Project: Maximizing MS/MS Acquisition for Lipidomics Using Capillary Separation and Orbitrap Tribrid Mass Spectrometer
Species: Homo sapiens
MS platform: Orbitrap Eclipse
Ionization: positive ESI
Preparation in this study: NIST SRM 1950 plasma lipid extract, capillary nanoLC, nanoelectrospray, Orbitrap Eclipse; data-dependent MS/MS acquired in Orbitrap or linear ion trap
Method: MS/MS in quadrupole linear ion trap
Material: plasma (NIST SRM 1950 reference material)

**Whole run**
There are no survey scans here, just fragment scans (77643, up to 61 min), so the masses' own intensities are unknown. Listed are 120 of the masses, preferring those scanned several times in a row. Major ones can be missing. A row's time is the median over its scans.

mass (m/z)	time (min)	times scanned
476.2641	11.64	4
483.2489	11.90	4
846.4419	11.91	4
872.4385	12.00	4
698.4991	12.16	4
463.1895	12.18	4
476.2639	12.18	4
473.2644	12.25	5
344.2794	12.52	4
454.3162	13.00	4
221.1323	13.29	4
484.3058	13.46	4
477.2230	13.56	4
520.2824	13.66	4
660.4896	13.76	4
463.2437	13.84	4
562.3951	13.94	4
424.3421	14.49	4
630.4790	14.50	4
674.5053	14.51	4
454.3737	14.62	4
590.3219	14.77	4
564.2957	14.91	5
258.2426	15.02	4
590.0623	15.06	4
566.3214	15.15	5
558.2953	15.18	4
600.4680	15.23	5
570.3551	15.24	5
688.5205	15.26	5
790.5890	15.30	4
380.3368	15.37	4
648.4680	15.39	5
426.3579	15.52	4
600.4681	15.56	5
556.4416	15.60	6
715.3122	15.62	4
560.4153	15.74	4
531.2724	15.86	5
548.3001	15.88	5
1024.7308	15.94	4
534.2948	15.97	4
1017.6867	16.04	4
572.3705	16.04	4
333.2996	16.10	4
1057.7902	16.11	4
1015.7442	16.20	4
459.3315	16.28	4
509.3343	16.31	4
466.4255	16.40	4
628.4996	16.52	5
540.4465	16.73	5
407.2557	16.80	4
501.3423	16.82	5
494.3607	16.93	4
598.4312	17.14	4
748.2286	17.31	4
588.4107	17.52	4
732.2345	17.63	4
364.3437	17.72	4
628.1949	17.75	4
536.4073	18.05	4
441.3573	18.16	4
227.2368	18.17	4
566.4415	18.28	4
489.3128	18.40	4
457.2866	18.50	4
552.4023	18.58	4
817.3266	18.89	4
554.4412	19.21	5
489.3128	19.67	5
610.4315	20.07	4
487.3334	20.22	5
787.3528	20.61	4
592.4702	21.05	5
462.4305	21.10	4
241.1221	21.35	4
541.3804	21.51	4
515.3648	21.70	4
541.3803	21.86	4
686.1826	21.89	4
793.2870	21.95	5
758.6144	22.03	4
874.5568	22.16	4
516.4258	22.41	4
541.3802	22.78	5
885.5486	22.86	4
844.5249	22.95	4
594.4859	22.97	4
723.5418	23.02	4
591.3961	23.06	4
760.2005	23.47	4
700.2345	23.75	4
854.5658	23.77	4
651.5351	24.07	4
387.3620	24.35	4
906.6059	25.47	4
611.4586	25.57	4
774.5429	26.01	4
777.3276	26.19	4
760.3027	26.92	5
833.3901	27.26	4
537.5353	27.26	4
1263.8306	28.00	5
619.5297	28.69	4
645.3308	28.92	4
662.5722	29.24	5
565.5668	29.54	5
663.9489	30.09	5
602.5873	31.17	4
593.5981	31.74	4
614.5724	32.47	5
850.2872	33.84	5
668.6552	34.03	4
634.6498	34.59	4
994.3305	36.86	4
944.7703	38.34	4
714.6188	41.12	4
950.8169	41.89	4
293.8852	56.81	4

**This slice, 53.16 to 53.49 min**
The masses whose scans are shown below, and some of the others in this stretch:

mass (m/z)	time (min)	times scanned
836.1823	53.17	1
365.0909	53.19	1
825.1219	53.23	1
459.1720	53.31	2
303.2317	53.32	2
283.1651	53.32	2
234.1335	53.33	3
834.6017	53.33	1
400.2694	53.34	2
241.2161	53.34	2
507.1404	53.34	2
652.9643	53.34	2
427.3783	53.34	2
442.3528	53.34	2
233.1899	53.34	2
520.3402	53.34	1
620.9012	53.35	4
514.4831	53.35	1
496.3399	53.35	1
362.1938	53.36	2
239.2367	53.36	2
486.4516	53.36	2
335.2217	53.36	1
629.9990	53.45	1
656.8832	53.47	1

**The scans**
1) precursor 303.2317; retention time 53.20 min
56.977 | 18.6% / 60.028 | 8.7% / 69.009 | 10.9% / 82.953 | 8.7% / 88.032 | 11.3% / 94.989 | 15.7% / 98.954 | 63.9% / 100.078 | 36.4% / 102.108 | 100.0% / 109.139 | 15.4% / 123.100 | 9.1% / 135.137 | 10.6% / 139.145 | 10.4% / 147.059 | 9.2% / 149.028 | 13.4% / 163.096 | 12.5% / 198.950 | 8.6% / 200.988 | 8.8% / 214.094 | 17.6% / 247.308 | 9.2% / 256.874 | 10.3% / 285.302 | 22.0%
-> Tentative composition C20H31O2+. Some main peaks are unassigned, so the spectrum may be mixed.

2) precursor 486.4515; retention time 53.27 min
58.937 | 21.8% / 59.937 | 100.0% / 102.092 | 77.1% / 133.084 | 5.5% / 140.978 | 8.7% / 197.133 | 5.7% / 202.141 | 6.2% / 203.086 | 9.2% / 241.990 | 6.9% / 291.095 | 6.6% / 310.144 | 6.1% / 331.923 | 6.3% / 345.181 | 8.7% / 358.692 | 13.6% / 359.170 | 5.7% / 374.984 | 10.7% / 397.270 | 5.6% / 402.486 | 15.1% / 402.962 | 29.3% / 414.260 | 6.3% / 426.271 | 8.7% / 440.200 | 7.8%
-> Tentative composition C29H60NO4+. Some main peaks are unassigned, so the spectrum may be mixed.

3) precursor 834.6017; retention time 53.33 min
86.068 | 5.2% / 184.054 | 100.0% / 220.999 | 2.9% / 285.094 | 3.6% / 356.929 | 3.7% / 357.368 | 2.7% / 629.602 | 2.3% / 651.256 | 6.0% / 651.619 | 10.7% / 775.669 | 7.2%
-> The ion is C48H85NO8P+. A better scan would help confirm this. Some main peaks are unassigned, so the spectrum may be mixed.

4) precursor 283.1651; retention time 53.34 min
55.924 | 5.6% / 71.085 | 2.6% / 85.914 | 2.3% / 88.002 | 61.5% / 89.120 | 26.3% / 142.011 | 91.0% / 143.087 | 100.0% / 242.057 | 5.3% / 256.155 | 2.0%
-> Tentative composition C14H23N2O4+. A better scan would help confirm this. Some main peaks are unassigned, so the spectrum may be mixed.

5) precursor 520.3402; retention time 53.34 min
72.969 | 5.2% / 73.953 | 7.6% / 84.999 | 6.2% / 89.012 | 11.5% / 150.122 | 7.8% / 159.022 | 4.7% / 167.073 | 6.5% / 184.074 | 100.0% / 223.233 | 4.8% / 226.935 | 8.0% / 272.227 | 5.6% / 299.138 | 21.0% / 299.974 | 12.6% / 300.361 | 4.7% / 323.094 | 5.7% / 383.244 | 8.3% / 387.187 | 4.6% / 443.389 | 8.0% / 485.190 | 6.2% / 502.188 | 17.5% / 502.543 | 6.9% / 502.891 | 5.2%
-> The ion is C26H51NO7P+.

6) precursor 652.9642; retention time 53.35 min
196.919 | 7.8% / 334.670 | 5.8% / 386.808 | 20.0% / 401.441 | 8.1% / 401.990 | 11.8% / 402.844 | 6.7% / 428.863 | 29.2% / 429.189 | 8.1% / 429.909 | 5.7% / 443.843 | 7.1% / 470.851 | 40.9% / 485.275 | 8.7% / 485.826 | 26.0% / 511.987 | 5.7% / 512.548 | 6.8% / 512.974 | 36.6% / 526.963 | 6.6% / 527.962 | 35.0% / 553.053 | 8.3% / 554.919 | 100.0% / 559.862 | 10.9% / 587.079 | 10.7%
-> Likely inorganic or metal-containing ion.

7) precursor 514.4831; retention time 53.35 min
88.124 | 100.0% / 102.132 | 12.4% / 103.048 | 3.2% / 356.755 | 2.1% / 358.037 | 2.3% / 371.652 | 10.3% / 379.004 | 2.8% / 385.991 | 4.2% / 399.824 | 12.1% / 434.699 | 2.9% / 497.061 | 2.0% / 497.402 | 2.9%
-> Tentative composition C31H64NO4+. A better scan would help confirm this. Some main peaks are unassigned, so the spectrum may be mixed.

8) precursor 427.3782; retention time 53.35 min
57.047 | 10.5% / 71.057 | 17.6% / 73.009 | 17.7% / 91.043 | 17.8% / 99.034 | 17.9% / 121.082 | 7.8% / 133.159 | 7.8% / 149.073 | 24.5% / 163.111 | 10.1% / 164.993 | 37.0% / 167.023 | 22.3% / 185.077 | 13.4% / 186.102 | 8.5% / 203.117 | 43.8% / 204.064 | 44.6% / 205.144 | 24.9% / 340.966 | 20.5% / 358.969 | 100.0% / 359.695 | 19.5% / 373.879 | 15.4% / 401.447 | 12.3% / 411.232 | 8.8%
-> The ion is C26H51O4+. A better scan would help confirm this. Some main peaks are unassigned, so the spectrum may be mixed.

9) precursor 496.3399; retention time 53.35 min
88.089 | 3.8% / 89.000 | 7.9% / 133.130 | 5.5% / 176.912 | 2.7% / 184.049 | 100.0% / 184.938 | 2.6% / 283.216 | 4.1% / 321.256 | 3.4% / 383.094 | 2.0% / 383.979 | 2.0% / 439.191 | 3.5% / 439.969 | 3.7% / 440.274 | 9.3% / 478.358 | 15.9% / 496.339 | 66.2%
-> Tentative composition C24H51NO7P+. Class: Glycerophospholipids.

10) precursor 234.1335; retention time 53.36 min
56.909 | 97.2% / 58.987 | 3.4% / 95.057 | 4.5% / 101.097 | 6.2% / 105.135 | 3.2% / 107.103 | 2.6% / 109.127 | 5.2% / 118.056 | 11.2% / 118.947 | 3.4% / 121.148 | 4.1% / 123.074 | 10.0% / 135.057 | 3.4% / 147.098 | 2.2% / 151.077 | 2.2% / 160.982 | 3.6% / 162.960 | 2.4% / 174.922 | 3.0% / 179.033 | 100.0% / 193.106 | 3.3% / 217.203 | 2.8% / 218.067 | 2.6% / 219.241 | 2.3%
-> Tentative composition C10H20NO5+. Some main peaks are unassigned, so the spectrum may be mixed.

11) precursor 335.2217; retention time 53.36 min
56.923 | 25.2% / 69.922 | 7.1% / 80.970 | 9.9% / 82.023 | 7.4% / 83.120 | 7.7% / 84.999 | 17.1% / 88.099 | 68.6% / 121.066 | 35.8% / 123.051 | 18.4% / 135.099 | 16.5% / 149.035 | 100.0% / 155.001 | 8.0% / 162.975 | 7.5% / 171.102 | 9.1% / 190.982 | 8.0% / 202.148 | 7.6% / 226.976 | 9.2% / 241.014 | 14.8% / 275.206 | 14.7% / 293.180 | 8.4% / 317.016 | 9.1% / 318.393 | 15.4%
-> Tentative composition C20H31O4+.

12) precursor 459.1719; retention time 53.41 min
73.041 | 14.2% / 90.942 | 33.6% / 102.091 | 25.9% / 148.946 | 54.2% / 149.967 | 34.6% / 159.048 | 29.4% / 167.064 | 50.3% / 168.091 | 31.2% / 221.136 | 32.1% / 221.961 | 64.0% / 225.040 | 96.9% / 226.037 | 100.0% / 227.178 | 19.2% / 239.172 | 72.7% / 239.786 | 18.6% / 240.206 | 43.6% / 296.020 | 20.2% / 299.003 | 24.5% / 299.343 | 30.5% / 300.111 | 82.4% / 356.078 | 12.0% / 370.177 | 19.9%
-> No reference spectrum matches. Formula: undetermined.

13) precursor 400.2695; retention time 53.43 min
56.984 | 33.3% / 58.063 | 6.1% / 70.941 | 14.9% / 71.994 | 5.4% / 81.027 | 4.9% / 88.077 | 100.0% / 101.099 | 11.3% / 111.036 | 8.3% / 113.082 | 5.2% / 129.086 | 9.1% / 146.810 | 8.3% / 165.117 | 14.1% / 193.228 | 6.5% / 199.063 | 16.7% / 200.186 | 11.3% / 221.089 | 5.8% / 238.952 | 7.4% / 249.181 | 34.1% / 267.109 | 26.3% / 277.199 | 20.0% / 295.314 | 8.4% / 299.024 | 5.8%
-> Tentative composition C21H38NO6+.

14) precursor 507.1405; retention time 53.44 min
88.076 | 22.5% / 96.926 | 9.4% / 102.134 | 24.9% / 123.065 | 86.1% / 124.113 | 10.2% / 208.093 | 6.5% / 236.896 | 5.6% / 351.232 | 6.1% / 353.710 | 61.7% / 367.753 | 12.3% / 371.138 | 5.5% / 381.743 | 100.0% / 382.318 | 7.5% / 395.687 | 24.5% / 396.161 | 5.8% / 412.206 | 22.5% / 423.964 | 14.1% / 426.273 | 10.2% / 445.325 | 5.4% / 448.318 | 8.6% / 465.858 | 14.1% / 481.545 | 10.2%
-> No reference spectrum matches. Formula: undetermined.

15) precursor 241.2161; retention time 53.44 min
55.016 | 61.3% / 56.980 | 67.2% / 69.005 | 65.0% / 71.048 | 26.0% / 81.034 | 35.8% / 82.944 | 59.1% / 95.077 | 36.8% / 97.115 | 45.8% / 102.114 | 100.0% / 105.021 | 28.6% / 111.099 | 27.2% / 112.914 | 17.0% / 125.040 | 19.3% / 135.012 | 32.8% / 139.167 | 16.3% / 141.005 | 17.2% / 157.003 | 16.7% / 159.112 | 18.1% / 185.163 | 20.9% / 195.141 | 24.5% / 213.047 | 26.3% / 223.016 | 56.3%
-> Tentative composition C15H29O2+. Some main peaks are unassigned, so the spectrum may be mixed.

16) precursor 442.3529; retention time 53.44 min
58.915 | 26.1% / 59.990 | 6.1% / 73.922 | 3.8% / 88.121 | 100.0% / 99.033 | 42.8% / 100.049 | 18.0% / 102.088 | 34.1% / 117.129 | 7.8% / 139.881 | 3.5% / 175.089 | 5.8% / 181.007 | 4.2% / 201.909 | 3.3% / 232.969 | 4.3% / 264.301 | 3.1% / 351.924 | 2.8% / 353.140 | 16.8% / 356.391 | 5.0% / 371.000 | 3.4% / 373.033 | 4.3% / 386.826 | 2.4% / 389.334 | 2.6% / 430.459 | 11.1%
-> Tentative composition C25H48NO5+. A better scan would help confirm this. Some main peaks are unassigned, so the spectrum may be mixed.

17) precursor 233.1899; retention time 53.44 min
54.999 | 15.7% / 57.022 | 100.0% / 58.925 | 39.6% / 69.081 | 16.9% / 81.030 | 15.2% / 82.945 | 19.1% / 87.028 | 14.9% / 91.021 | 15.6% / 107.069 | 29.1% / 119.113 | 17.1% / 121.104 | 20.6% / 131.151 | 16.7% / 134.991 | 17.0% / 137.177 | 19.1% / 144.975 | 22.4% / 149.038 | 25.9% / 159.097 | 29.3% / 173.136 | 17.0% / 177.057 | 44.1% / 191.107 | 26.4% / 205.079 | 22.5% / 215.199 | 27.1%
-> Tentative composition C16H25O+. Some main peaks are unassigned, so the spectrum may be mixed.

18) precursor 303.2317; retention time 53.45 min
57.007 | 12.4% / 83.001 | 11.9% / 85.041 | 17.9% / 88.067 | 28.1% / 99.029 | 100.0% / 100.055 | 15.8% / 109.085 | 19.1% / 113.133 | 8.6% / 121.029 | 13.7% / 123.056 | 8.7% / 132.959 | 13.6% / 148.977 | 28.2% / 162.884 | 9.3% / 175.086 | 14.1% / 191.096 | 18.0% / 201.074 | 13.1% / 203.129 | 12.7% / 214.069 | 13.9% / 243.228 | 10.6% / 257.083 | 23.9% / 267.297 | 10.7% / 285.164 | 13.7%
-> Tentative composition C20H31O2+. Some main peaks are unassigned, so the spectrum may be mixed.

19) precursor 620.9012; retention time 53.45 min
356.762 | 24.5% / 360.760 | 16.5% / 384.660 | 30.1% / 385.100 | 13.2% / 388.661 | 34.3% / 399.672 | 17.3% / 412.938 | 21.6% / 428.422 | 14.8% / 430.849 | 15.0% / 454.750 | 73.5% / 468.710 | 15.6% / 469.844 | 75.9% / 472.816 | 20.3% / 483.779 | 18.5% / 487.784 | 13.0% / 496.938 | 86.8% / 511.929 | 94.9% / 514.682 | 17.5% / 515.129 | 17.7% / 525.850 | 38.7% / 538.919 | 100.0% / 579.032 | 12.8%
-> Likely inorganic or metal-containing ion.

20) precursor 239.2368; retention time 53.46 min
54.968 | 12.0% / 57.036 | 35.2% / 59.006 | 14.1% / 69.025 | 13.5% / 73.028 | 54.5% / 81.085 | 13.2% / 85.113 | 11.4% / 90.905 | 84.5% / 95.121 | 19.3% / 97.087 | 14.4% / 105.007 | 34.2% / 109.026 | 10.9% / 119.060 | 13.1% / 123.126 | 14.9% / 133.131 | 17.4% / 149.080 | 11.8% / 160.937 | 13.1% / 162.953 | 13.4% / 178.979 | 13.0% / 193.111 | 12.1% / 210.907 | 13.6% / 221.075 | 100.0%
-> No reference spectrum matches. Formula: undetermined.

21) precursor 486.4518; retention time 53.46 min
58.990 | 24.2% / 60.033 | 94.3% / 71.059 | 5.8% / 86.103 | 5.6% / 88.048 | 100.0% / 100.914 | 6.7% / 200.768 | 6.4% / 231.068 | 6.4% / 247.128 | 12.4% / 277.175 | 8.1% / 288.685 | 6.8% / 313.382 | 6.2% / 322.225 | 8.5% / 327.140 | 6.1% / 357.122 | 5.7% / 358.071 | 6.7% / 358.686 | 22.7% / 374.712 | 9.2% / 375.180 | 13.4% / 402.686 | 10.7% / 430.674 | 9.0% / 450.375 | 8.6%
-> Tentative composition C29H60NO4+. Some main peaks are unassigned, so the spectrum may be mixed.

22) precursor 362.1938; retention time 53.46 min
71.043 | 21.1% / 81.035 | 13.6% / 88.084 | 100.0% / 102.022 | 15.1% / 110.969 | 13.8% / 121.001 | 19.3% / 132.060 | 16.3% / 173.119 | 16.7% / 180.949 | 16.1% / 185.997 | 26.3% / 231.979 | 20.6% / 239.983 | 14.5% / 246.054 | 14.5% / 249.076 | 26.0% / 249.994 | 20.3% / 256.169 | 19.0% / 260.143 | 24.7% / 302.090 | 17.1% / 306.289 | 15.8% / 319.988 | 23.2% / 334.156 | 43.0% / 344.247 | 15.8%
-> Tentative composition C18H29NNaO5+. This ion alone may not settle the call. Some main peaks are unassigned, so the spectrum may be mixed.

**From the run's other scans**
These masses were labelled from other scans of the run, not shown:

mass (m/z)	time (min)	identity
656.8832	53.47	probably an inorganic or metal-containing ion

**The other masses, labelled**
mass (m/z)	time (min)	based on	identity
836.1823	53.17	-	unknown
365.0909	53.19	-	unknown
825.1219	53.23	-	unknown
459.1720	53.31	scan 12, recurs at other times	unknown (perhaps background, or a peak's tail)
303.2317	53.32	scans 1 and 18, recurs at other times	tentatively C20H31O2+ (the spectrum may be mixed) (perhaps background, or a peak's tail)
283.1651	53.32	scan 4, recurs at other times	tentatively C14H23N2O4+ (the spectrum may be mixed) (perhaps background, or a peak's tail)
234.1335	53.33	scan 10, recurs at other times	tentatively C10H20NO5+ (the spectrum may be mixed) (perhaps background, or a peak's tail)
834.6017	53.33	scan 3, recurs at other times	probably C48H85NO8P+ (the spectrum may be mixed) (perhaps background, or a peak's tail)
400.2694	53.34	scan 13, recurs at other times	tentatively C21H38NO6+ (perhaps background, or a peak's tail)
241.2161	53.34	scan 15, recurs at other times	tentatively C15H29O2+ (the spectrum may be mixed) (perhaps background, or a peak's tail)
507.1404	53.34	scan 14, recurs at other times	unknown (perhaps background, or a peak's tail)
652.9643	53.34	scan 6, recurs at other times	probably an inorganic or metal-containing ion (perhaps background, or a peak's tail)
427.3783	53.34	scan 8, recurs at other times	probably C26H51O4+ (the spectrum may be mixed) (perhaps background, or a peak's tail)
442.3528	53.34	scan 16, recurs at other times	tentatively C25H48NO5+ (the spectrum may be mixed) (perhaps background, or a peak's tail)
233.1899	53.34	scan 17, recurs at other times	tentatively C16H25O+ (the spectrum may be mixed) (perhaps background, or a peak's tail)
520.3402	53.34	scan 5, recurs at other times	probably C26H51NO7P+ (perhaps background, or a peak's tail)
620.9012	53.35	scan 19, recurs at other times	probably an inorganic or metal-containing ion (perhaps background, or a peak's tail)
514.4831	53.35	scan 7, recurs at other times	tentatively C31H64NO4+ (the spectrum may be mixed) (perhaps background, or a peak's tail)
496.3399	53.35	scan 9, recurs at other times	tentatively C24H51NO7P+ (perhaps background, or a peak's tail)
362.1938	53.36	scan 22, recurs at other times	tentatively C18H29NNaO5+ (the spectrum may be mixed) (perhaps background, or a peak's tail)
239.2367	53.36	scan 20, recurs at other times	unknown (perhaps background, or a peak's tail)
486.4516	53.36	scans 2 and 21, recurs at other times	tentatively C29H60NO4+ (the spectrum may be mixed) (perhaps background, or a peak's tail)
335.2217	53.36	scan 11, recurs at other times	tentatively C20H31O4+ (perhaps background, or a peak's tail)
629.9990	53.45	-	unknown